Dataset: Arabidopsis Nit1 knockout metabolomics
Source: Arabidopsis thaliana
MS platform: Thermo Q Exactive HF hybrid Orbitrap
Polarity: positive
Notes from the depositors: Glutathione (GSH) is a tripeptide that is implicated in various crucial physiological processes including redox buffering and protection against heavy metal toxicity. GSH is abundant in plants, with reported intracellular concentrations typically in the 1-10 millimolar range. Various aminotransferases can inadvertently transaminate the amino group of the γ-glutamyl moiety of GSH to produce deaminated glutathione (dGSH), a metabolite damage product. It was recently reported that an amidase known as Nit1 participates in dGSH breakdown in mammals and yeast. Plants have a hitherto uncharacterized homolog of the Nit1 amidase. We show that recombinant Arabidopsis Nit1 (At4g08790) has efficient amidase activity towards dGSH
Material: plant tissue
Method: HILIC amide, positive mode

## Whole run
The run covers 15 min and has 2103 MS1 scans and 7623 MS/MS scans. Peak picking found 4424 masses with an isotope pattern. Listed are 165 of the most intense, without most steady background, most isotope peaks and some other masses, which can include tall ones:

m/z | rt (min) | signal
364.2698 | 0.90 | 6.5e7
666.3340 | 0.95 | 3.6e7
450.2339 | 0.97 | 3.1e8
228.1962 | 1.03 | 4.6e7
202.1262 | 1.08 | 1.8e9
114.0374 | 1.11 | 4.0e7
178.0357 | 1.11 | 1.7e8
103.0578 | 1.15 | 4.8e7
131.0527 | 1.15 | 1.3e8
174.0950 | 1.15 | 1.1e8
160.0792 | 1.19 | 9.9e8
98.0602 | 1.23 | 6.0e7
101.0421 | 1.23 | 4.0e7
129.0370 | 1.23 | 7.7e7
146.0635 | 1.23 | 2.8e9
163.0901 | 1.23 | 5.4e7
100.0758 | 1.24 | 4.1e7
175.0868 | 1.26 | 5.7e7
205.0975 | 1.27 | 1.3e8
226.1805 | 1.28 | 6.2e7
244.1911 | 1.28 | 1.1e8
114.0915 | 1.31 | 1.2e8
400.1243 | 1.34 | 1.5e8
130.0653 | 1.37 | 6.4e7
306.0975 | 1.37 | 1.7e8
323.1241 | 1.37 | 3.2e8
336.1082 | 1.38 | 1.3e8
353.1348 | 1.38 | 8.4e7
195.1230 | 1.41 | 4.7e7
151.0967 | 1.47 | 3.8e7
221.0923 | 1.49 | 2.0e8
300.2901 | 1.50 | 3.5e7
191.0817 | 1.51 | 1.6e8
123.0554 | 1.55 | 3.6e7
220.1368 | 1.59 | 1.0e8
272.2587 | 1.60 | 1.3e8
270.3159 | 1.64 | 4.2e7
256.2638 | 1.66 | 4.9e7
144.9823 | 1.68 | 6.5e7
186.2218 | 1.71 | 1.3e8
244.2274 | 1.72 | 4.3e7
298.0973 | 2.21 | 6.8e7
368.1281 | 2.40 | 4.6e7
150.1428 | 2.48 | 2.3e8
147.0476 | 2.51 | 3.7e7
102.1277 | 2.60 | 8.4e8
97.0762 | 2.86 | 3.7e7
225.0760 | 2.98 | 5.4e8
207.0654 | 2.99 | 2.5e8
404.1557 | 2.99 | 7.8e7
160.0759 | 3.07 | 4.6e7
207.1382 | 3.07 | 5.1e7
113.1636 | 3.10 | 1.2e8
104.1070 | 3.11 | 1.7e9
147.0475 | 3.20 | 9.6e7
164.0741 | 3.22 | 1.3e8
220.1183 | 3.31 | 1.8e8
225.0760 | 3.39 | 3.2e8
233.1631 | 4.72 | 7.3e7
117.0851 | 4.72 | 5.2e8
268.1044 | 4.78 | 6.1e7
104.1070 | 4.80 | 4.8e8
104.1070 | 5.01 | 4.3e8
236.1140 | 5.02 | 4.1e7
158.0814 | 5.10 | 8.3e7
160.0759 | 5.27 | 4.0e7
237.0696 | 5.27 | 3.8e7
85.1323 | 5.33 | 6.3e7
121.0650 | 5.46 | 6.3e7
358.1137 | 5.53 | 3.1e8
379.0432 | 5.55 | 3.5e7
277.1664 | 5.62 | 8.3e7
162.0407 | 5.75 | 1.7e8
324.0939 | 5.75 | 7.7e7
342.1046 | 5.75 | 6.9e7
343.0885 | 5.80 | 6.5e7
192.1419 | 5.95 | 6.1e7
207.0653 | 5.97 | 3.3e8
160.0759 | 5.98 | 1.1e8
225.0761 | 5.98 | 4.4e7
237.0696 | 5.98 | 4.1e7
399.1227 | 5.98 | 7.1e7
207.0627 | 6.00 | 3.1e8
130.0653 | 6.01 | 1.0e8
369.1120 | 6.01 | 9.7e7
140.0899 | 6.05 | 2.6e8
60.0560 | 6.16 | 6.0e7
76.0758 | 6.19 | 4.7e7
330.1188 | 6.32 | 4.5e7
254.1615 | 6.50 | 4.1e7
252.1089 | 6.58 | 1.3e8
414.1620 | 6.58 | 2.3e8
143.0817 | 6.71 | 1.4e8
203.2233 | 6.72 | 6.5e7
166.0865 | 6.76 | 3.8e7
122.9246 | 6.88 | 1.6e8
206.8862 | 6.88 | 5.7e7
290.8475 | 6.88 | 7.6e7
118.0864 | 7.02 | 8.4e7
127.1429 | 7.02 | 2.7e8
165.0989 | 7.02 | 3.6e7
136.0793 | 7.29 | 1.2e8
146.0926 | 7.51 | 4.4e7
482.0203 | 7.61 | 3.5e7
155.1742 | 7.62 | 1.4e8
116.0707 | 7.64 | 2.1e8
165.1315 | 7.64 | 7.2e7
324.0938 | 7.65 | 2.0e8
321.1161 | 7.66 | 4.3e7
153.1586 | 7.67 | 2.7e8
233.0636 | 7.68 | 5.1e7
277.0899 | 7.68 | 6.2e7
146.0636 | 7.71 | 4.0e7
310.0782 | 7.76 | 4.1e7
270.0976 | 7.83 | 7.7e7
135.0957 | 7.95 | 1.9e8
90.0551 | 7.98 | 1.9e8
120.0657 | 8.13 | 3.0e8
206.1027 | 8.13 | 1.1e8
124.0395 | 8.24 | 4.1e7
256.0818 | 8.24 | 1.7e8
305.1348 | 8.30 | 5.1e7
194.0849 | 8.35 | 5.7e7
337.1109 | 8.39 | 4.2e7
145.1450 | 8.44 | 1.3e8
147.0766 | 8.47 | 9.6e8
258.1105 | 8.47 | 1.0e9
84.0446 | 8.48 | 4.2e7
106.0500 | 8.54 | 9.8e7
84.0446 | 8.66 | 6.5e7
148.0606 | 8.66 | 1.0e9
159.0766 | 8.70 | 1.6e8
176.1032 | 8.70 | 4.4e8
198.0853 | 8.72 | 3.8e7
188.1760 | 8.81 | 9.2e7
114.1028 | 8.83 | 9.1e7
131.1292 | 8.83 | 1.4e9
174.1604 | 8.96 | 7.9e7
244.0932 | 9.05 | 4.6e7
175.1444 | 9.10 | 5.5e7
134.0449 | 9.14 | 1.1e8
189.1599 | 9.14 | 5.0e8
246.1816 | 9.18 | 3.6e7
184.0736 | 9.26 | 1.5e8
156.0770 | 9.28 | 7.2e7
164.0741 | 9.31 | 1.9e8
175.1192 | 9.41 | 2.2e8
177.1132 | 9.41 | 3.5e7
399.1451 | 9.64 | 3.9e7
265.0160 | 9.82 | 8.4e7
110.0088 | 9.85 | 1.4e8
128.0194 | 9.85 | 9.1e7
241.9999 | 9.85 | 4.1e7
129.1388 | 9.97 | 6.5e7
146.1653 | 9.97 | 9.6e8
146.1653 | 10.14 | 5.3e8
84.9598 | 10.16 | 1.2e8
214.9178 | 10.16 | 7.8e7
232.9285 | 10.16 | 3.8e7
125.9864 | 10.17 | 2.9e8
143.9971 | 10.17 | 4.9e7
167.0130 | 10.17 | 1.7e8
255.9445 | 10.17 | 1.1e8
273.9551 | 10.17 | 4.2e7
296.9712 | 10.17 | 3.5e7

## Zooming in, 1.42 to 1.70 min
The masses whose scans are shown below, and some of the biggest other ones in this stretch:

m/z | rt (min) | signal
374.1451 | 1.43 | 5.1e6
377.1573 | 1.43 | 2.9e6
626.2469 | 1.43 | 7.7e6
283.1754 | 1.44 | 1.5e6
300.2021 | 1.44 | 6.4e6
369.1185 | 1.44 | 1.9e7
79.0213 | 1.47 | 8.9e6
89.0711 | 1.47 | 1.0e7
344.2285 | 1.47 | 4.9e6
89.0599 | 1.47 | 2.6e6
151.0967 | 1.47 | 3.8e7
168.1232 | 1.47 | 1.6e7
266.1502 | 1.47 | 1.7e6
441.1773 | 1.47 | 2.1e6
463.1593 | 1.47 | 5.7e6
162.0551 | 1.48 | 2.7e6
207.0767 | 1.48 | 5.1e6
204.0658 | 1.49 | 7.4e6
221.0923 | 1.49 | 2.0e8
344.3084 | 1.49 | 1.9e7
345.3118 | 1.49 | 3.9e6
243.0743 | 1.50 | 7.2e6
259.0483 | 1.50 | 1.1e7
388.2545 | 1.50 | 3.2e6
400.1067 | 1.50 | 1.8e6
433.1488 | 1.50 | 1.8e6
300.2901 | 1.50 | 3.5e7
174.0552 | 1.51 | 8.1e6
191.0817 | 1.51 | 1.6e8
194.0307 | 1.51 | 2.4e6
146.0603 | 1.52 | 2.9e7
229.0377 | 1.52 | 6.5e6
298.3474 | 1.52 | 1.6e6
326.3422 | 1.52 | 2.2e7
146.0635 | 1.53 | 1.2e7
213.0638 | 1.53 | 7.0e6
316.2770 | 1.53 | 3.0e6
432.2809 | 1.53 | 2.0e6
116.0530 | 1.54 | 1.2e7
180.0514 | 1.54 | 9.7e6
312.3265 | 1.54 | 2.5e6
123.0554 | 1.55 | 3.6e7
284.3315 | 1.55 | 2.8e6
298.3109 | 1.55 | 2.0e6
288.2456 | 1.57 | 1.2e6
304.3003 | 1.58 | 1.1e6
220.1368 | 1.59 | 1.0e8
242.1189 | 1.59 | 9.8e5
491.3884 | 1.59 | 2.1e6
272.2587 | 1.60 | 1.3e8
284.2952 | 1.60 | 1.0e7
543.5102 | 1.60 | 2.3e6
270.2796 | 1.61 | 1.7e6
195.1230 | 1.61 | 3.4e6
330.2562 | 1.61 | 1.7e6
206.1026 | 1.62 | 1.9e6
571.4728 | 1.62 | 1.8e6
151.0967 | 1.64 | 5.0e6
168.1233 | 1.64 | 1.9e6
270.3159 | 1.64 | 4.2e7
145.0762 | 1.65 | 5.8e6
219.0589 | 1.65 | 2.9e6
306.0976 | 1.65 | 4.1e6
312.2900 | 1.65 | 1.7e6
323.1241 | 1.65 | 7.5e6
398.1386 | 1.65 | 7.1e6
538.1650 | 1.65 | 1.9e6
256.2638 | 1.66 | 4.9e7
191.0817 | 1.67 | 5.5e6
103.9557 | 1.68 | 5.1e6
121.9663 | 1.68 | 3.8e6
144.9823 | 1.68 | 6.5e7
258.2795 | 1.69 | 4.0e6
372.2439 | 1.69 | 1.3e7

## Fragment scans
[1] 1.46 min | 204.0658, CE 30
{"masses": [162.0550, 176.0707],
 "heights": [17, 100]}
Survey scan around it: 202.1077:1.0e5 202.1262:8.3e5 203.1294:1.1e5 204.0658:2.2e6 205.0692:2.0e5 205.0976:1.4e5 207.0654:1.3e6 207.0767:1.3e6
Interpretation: Composition C11H10NO3+; not identified further.
Peak assignments: 176.0707: C10H10NO2+ (loss of CO); 162.0550: C9H8NO2+ (loss of C2H2O)

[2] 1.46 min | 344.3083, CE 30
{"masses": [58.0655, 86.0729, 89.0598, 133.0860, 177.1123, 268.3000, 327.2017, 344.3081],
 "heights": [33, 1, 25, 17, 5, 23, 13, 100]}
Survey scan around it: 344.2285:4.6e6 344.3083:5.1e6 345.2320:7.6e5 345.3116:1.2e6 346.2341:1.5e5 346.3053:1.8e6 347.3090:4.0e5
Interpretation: Small ions: 133.0860 C6H13O3+, 89.0598 C4H9O2+, 58.0655 C3H8N+. Commonly read as 133.0860 (polyethylene glycol unit), 89.0598 (polyethylene glycol unit), though other structures fit.

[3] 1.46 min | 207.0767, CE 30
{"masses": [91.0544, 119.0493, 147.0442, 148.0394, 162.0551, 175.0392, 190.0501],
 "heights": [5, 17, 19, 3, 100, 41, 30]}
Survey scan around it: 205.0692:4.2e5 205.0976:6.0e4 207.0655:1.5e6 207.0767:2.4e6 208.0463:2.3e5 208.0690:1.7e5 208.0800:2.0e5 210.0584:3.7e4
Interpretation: C10H11N2O3+; most likely C10H10N2O3 as [M+H]+. No structure assigned.
Candidates for C10H10N2O3 [M+H]+, with the chance of each: 2-amino-2-(5-hydroxy-1H-indol-3-yl)acetic acid, NC(C(=O)O)c1c[nH]c2ccc(O)cc12, p=6%; Caroxazone, NC(=O)CN1Cc2ccccc2OC1=O, p=4%; something else, p=90%
Peak assignments: 190.0501: C10H8NO3+ (loss of NH3); 162.0551: C9H8NO2+ (loss of CH3NO); 147.0442: C9H7O2+ (loss of CH4N2O); 119.0493: C8H7O+ (loss of C2H4N2O2); 91.0544: C7H7+

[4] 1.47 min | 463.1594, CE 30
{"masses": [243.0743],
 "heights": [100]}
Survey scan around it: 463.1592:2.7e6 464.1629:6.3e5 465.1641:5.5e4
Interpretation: Composition C22H24N4NaO6+; not identified further. Another ion of the same compound would help confirm this.
Peak assignments: 243.0743: C11H12N2NaO3+

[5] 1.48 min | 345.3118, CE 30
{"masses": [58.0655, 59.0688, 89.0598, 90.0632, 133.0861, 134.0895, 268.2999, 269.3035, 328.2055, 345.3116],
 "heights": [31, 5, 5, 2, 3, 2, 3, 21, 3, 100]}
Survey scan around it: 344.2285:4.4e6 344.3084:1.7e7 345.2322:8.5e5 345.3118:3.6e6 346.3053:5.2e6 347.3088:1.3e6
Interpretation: Small ions: 133.0861 C6H13O3+, 89.0598 C4H9O2+, 58.0655 C3H8N+. Commonly read as 89.0598 (polyethylene glycol unit), though other structures fit.

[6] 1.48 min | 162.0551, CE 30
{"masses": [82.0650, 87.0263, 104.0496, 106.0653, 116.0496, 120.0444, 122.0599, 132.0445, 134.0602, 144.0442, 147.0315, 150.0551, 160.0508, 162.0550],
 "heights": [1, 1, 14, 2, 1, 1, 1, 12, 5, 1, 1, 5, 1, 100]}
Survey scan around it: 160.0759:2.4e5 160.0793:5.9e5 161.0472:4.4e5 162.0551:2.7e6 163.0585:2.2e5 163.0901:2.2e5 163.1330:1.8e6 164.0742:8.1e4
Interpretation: Composition C9H8NO2+; not identified further.
Peak assignments: 144.0442: C9H6NO+ (loss of H2O); 134.0602: C8H8NO+ (loss of CO); 132.0445: C8H6NO+ (loss of CH2O); 116.0496: C8H6N+ (loss of CH2O2); 106.0653: C7H8N+ (loss of C2O2); 104.0496: C7H6N+ (loss of C2H2O2)

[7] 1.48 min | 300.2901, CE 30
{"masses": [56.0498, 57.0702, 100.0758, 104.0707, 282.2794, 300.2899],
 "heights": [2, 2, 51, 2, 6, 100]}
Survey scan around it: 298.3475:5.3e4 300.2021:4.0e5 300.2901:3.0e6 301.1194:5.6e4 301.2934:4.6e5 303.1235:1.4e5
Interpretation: Likely the lipid SPB 18:1;O2 (C18H37NO2, [M+H]+).
Peak assignments: 300.2899: precursor; 282.2794: C18H36NO+ (loss of H2O); 104.0707: C4H10NO2+; 100.0758: C5H10NO+

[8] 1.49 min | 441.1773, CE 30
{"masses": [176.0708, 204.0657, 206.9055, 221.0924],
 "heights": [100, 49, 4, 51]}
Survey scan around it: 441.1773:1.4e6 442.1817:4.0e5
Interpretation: Composition C22H25N4O6+; not identified further.
Peak assignments: 221.0924: C11H13N2O3+; 204.0657: C11H10NO3+; 176.0708: C10H10NO2+

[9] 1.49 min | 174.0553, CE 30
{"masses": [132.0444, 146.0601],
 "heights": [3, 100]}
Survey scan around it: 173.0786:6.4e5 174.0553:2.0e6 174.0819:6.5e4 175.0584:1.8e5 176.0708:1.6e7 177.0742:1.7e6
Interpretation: Composition C10H8NO2+; not identified further.
Candidates, with the chance of each: (2-oxo-2,3-dihydro-1H-indol-3-yl)acetic acid, O=C(O)CC1C(O)=Nc2ccccc21 as [M+H-H2O]+, p=26%; N-Phenylmaleimide, O=C1C=CC(=O)N1c1ccccc1 as [M+H]+, p=4%; something else, p=70%
Peak assignments: 146.0601: C9H8NO+ (loss of CO)

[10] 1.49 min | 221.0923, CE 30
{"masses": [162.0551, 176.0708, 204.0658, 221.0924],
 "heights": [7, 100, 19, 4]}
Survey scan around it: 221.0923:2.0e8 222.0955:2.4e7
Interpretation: C11H13N2O3+; most likely C11H12N2O3 as [M+H]+. No structure assigned.
Candidates for C11H12N2O3 [M+H]+, with the chance of each: 5-hydroxy-l-tryptophan, NC(Cc1c[nH]c2ccc(O)cc12)C(=O)O, p=24%; 2-(5-methoxy-2-oxo-1,3-dihydroindol-3-yl)acetamide, COc1ccc2c(c1)C(CC(N)=O)C(=O)N2, p=5%; 2-(6-hydroxy-5-methoxy-1H-indol-3-yl)acetamide, COc1cc2c(CC(N)=O)c[nH]c2cc1O, p=5%; something else, p=66%
Peak assignments: 221.0924: precursor; 204.0658: C11H10NO3+ (loss of NH3); 176.0708: C10H10NO2+ (loss of CH3NO); 162.0551: C9H8NO2+ (loss of C2H5NO)

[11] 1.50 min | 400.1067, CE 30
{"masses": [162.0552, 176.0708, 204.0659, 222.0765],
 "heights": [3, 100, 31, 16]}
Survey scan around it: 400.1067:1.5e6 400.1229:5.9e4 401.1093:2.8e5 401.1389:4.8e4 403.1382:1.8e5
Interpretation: Ion formula probably C17H22NO8S+.
Peak assignments: 222.0765: C11H12NO4+; 204.0659: C11H10NO3+; 176.0708: C10H10NO2+

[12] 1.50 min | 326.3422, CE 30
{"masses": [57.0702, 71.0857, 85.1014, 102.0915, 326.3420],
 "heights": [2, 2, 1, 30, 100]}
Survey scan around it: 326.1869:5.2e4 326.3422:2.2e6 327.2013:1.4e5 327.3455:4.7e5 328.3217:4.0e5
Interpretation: [M]+ of C21H44NO; a weak lead is 4-hexadecyl-4-methylmorpholin-4-ium, CCCCCCCCCCCCCCCC[N+]1(C)CCOCC1 or something close to it.
Peak assignments: 326.3420: precursor; 102.0915: C5H12NO+; 71.0857: C5H11+; 57.0702: C4H9+

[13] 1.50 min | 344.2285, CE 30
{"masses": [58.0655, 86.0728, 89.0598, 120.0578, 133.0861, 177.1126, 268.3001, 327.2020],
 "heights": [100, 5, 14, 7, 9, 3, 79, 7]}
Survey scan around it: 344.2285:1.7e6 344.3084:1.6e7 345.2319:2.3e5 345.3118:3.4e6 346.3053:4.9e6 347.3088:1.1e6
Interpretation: Composition C14H34NO8+; not identified further.
Peak assignments: 327.2020: C14H31O8+ (loss of NH3); 133.0861: C6H13O3+; 89.0598: C4H9O2+

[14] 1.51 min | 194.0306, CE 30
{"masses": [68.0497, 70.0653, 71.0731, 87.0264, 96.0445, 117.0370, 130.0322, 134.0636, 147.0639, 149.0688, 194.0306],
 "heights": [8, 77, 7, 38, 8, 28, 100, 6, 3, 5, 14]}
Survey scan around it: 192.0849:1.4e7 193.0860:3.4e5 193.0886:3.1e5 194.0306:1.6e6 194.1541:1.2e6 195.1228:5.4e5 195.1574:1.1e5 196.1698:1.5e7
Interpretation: Ion formula probably C6H12NO2S2+.
Candidates for C6H11NO2S2 [M+H]+, with the chance of each: C[S+]([O-])C=CCCNC(=O)S (in silico), p=14%; something else, p=86%
Peak assignments: 194.0306: precursor; 134.0636: C5H12NOS+ (loss of COS); 130.0322: C5H8NOS+ (loss of CH4OS); 117.0370: C5H9OS+ (loss of CH3NOS); 96.0445: C5H6NO+; 87.0264: C4H7S+; 70.0653: C4H8N+; 68.0497: C4H6N+

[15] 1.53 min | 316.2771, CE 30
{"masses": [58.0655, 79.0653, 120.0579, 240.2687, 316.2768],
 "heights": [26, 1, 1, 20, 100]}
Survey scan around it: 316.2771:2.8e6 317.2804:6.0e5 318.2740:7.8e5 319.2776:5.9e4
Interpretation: Small ions: 58.0655 C3H8N+. Tentative formulas, best first: C19H39ClN+ 0.23.

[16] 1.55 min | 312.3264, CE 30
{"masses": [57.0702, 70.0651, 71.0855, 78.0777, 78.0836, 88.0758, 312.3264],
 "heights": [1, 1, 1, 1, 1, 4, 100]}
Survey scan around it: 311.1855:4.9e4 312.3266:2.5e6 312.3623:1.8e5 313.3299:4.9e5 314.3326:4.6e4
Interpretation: Composition C20H42NO+; not identified further.
Candidates for C20H41NO [M+H]+, with the chance of each: 4-hexadecylmorpholine, CCCCCCCCCCCCCCCCN1CCOCC1, p=11%; N-hexadecyl-2-methylpropanamide, CCCCCCCCCCCCCCCCNC(=O)C(C)C, p=3%; something else, p=86%
Peak assignments: 312.3264: precursor; 88.0758: C4H10NO+; 71.0855: C5H11+; 70.0651: C4H8N+; 57.0702: C4H9+

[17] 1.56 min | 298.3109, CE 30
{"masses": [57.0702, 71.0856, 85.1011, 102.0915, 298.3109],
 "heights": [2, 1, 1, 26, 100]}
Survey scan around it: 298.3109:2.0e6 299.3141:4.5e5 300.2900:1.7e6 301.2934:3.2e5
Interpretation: C19H40NO+; most likely C19H39NO as [M+H]+. No structure assigned.
Candidates for C19H39NO [M+H]+, with the chance of each: 3-methyl-N-tetradecylbutanamide, CCCCCCCCCCCCCCNC(=O)CC(C)C, p=48%; N-tetradecylpentanamide, CCCCCCCCCCCCCCNC(=O)CCCC, p=4%; something else, p=48%
Peak assignments: 298.3109: precursor; 102.0915: C5H12NO+; 71.0856: C5H11+; 57.0702: C4H9+

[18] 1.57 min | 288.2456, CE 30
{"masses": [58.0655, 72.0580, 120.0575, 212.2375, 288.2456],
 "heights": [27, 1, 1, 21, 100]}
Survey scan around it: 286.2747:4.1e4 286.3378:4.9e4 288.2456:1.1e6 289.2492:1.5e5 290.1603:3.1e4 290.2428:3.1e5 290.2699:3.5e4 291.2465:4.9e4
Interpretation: Small ions: 58.0655 C3H8N+. Tentative formulas, best first: C17H35ClN+ 0.32.

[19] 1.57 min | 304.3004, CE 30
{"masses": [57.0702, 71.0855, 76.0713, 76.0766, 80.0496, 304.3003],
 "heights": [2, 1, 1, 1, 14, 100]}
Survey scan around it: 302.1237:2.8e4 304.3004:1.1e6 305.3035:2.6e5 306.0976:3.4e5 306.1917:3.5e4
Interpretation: Composition C21H38N+; not identified further.
Peak assignments: 304.3003: precursor; 80.0496: C5H6N+; 71.0855: C5H11+; 57.0702: C4H9+

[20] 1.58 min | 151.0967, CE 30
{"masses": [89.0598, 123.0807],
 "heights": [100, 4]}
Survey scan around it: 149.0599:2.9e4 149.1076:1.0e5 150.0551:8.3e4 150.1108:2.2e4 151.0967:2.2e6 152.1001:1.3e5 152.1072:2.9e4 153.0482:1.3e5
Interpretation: Likely Triethylene glycol, OCCOCCOCCO (C6H14O4, [M+H]+).
Candidates for C6H14O4 [M+H]+, with the chance of each: Triethylene glycol, OCCOCCOCCO, p=73%; something else, p=27%
Peak assignments: 89.0598: C4H9O2+ (*CCOCCO)

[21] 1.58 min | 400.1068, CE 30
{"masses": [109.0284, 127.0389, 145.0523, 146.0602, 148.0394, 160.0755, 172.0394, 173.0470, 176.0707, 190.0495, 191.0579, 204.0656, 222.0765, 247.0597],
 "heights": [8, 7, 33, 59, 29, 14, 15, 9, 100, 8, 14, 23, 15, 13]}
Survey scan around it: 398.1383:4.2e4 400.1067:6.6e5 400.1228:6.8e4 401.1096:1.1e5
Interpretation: Ion formula probably C17H22NO8S+.
Peak assignments: 247.0597: C13H11O5+; 222.0765: C11H12NO4+; 204.0656: C11H10NO3+; 191.0579: C10H9NO3+•; 190.0495: C10H8NO3+; 176.0707: C10H10NO2+; 172.0394: C10H6NO2+; 160.0755: C10H10NO+; 148.0394: C8H6NO2+; 146.0602: C9H8NO+; 145.0523: C9H7NO+•; 127.0389: C6H7O3+; 109.0284: C6H5O2+

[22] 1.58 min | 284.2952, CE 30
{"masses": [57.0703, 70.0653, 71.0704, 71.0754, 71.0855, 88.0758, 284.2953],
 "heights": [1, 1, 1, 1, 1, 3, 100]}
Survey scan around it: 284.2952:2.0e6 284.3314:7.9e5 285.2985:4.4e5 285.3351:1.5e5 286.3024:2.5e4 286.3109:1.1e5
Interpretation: C18H38NO+; most likely C18H37NO as [M+H]+. No structure assigned.
Candidates for C18H37NO [M+H]+, with the chance of each: 4-tetradecylmorpholine, CCCCCCCCCCCCCCN1CCOCC1, p=43%; something else, p=57%
Peak assignments: 284.2953: precursor; 88.0758: C4H10NO+; 71.0855: C5H11+; 70.0653: C4H8N+; 57.0703: C4H9+

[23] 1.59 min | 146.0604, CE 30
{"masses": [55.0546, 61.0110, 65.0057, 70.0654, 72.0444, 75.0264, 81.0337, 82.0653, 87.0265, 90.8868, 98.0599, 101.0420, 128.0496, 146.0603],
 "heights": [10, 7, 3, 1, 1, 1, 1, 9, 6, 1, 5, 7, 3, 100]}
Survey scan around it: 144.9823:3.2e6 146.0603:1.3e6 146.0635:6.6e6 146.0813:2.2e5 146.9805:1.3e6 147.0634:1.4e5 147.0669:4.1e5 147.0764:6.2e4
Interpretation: Ion formula probably C9H8NO+. The spectrum may be mixed.

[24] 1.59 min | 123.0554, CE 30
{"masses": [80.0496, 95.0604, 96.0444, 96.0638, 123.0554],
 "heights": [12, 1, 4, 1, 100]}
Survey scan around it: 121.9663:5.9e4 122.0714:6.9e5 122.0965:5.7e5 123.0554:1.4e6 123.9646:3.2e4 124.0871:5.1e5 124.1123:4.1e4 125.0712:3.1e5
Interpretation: Likely Nicotinamide, NC(=O)c1cccnc1 (C6H6N2O, [M+H]+).
Candidates for C6H6N2O [M+H]+, with the chance of each: Nicotinamide, NC(=O)c1cccnc1, p=88%; Isonicotinamide, NC(=O)c1ccncc1, p=4%; something else, p=8%
Peak assignments: 123.0554: precursor; 96.0444: C5H6NO+ (loss of HCN); 95.0604: C5H7N2+ (loss of CO); 80.0496: C5H6N+ (loss of HNCO)

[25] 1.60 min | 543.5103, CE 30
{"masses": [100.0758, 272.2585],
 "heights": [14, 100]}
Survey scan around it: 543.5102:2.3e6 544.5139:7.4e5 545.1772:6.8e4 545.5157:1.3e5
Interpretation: Ion formula probably C32H67N2O4+.
Peak assignments: 272.2585: C16H34NO2+; 100.0758: C5H10NO+

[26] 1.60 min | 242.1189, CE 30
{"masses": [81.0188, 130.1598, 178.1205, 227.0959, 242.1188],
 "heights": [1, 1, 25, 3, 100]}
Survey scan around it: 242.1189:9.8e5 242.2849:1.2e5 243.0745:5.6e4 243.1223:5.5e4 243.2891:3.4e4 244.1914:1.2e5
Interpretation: Composition C10H21NNaO2S+; not identified further. Another ion of the same compound would help confirm this.
Peak assignments: 242.1188: precursor; 178.1205: C9H17NNaO+ (loss of CH4OS)

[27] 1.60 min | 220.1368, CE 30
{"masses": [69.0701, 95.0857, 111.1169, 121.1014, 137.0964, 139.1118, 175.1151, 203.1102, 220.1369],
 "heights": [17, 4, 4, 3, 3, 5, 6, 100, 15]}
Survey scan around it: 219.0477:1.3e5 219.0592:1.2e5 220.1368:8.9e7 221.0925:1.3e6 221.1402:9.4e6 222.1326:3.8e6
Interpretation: Composition C10H22NO2S+; not identified further.
Peak assignments: 220.1369: precursor; 203.1102: C10H19O2S+ (loss of NH3); 175.1151: C9H19OS+ (loss of CH3NO); 139.1118: C9H15O+; 95.0857: C7H11+; 69.0701: C5H9+

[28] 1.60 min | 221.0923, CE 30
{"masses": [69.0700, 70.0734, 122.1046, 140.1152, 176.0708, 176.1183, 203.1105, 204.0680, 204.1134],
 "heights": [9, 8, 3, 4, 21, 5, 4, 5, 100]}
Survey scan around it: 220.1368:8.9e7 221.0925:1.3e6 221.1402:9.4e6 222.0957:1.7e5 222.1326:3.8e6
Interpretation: Ion formula probably C11H13N2O3+. Much of the strong signal is not assigned to this ion. The spectrum may be mixed.

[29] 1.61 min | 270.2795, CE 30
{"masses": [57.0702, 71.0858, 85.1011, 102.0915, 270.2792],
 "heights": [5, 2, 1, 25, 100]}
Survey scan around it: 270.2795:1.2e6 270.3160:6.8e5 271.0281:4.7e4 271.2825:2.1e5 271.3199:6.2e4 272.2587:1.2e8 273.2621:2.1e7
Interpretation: Composition C17H36NO+; not identified further. Possibly formed in the source.
Peak assignments: 270.2792: precursor; 102.0915: C5H12NO+; 85.1011: C6H13+; 71.0858: C5H11+; 57.0702: C4H9+

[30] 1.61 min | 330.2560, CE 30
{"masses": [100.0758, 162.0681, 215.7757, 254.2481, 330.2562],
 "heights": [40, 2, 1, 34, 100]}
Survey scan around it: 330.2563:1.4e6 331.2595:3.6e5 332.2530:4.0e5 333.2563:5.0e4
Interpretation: Small ions: 100.0758 C5H10NO+. Tentative formulas, best first: C19H37ClNO+ 0.17.

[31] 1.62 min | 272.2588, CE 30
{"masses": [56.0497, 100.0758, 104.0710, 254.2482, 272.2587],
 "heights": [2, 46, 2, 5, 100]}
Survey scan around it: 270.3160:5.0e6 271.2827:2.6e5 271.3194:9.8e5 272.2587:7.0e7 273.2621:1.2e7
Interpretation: Composition C16H34NO2+; not identified further.
Peak assignments: 272.2587: precursor; 254.2482: C16H32NO+ (loss of H2O); 104.0710: C4H10NO2+; 100.0758: C5H10NO+

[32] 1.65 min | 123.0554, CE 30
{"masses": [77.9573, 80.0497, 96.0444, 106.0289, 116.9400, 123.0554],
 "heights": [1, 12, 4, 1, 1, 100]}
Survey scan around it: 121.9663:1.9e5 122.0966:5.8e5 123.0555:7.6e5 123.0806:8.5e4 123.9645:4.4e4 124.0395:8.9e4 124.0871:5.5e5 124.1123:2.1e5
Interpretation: [M+H]+ of C6H6N2O; probably Nicotinamide, NC(=O)c1cccnc1 or a near isomer.
Candidates for C6H6N2O [M+H]+, with the chance of each: Nicotinamide, NC(=O)c1cccnc1, p=44%; something else, p=56%
Peak assignments: 123.0554: precursor; 106.0289: C6H4NO+ (loss of NH3); 96.0444: C5H6NO+ (loss of HCN); 80.0497: C5H6N+ (loss of HNCO)

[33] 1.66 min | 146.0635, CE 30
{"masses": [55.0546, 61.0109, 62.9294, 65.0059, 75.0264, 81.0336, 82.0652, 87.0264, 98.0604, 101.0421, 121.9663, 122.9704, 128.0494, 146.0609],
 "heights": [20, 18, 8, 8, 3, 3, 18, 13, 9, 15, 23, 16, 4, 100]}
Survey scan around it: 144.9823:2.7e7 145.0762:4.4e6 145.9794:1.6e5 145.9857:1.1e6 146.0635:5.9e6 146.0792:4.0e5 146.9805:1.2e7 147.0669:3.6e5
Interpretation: Mass differences fit CH3NO to 101.0421, CH4S to 98.0604. Small ions: 98.0604 C5H8NO+, 82.0652 C5H8N+, 55.0546 C4H7+.

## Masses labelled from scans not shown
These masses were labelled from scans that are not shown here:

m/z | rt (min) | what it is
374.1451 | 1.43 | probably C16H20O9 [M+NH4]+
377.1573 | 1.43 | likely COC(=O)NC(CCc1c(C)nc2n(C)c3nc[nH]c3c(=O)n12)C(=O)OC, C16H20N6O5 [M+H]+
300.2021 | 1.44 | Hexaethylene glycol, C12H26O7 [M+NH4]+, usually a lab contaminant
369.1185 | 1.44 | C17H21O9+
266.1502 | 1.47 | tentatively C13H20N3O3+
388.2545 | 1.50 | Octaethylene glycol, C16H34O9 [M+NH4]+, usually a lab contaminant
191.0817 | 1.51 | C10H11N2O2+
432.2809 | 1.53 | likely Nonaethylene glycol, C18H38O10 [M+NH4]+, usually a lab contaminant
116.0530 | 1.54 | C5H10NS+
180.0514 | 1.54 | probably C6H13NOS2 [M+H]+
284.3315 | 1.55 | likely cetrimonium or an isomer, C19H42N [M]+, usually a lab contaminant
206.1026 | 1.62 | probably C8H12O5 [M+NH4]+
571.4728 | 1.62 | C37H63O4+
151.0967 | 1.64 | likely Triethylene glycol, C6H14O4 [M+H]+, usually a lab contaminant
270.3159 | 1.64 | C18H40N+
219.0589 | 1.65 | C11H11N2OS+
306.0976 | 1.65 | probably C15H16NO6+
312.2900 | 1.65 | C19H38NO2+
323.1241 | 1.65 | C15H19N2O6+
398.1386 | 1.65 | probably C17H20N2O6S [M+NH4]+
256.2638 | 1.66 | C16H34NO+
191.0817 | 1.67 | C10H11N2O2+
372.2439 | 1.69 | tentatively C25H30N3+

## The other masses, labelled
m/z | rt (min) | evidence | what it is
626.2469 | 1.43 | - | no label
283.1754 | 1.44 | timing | probably [M+H]+ of the molecule that gives 300.2021 (Hexaethylene glycol), usually a lab contaminant
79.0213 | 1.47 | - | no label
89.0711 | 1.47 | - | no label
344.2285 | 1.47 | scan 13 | C14H34NO8+, in a PEG-type series, so probably a contaminant
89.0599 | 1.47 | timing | probably an in-source fragment of the molecule that gives 151.0967 (likely Triethylene glycol), usually a lab contaminant
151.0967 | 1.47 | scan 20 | likely Triethylene glycol, C6H14O4 [M+H]+, usually a lab contaminant
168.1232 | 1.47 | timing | probably [M+NH4]+ of the molecule that gives 151.0967 (likely Triethylene glycol), usually a lab contaminant
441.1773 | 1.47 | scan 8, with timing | probably [2M+H]+ of the molecule that gives 221.0923 (C11H12N2O3)
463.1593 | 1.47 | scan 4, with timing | probably [2M+Na]+ of the molecule that gives 221.0923 (C11H12N2O3)
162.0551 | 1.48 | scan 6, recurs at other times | C9H8NO2+ (perhaps background, or a peak's tail)
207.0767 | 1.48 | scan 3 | probably C10H10N2O3 [M+H]+
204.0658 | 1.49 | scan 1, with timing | probably [M+H-NH3]+ of the molecule that gives 221.0923 (C11H12N2O3)
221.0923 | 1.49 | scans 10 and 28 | probably C11H12N2O3 [M+H]+
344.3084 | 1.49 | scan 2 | no label
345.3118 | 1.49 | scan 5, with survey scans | probably an isotope peak of 344.3084
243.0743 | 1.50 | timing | probably [M+Na]+ of the molecule that gives 221.0923 (C11H12N2O3)
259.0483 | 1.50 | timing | probably [M+K]+ of the molecule that gives 221.0923 (C11H12N2O3)
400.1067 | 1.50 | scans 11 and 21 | tentatively C17H22NO8S+
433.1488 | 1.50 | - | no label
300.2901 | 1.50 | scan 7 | likely SPB 18:1;O2, C18H37NO2 [M+H]+
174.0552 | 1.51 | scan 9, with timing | probably [M+H-NH3]+ of the molecule that gives 191.0817 (C10H10N2O2)
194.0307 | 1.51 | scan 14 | tentatively C6H12NO2S2+
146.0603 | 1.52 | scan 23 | tentatively C9H8NO+ (the spectrum may be mixed)
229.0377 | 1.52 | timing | probably [M+K]+ of the molecule that gives 191.0817 (C10H10N2O2)
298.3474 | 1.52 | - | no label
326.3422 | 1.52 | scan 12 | tentatively 4-hexadecyl-4-methylmorpholin-4-ium or an isomer, C21H44NO [M]+, usually a lab contaminant
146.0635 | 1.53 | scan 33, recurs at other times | no label (perhaps background, or a peak's tail)
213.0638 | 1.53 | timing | probably [M+Na]+ of the molecule that gives 191.0817 (C10H10N2O2)
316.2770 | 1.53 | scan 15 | no label
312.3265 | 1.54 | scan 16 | C20H42NO+
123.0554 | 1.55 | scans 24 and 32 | likely Nicotinamide, C6H6N2O [M+H]+
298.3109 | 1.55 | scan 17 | probably C19H39NO [M+H]+
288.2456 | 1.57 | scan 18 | no label
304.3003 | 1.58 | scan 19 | C21H38N+
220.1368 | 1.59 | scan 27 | C10H22NO2S+
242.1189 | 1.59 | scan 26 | probably C10H21NNaO2S+
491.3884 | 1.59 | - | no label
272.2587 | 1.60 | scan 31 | C16H34NO2+
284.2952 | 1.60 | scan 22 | probably C18H37NO [M+H]+
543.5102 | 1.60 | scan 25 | tentatively C32H67N2O4+
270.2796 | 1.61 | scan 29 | C17H36NO+
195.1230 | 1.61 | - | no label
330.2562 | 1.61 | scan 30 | no label
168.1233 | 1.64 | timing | probably [M+NH4]+ of the molecule that gives 151.0967 (likely Triethylene glycol), usually a lab contaminant
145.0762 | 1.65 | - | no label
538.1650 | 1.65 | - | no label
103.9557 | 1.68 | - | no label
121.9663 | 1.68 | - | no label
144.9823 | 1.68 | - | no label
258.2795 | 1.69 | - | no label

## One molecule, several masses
- At 1.44 min, 2 masses probably come from one molecule, Hexaethylene glycol (C12H26O7), usually a lab contaminant: 300.2021 [M+NH4]+ and 283.1754 [M+H]+.
- At 1.47 min, 3 masses probably come from one molecule, likely Triethylene glycol (C6H14O4), usually a lab contaminant: 151.0967 [M+H]+, 168.1232 [M+NH4]+ and 89.0599 fragment.
- At 1.49 min, 6 masses probably come from one molecule, C11H12N2O3: 221.0923 [M+H]+, 243.0743 [M+Na]+, 259.0483 [M+K]+, 441.1773 [2M+H]+, 463.1593 [2M+Na]+ and 204.0658 [M+H-NH3]+.
- At 1.51 min, 4 masses probably come from one molecule, C10H10N2O2: 191.0817 [M+H]+, 213.0638 [M+Na]+, 229.0377 [M+K]+ and 174.0552 [M+H-NH3]+.
- At 1.64 min, 2 masses probably come from one molecule, likely Triethylene glycol (C6H14O4), usually a lab contaminant: 151.0967 [M+H]+ and 168.1233 [M+NH4]+.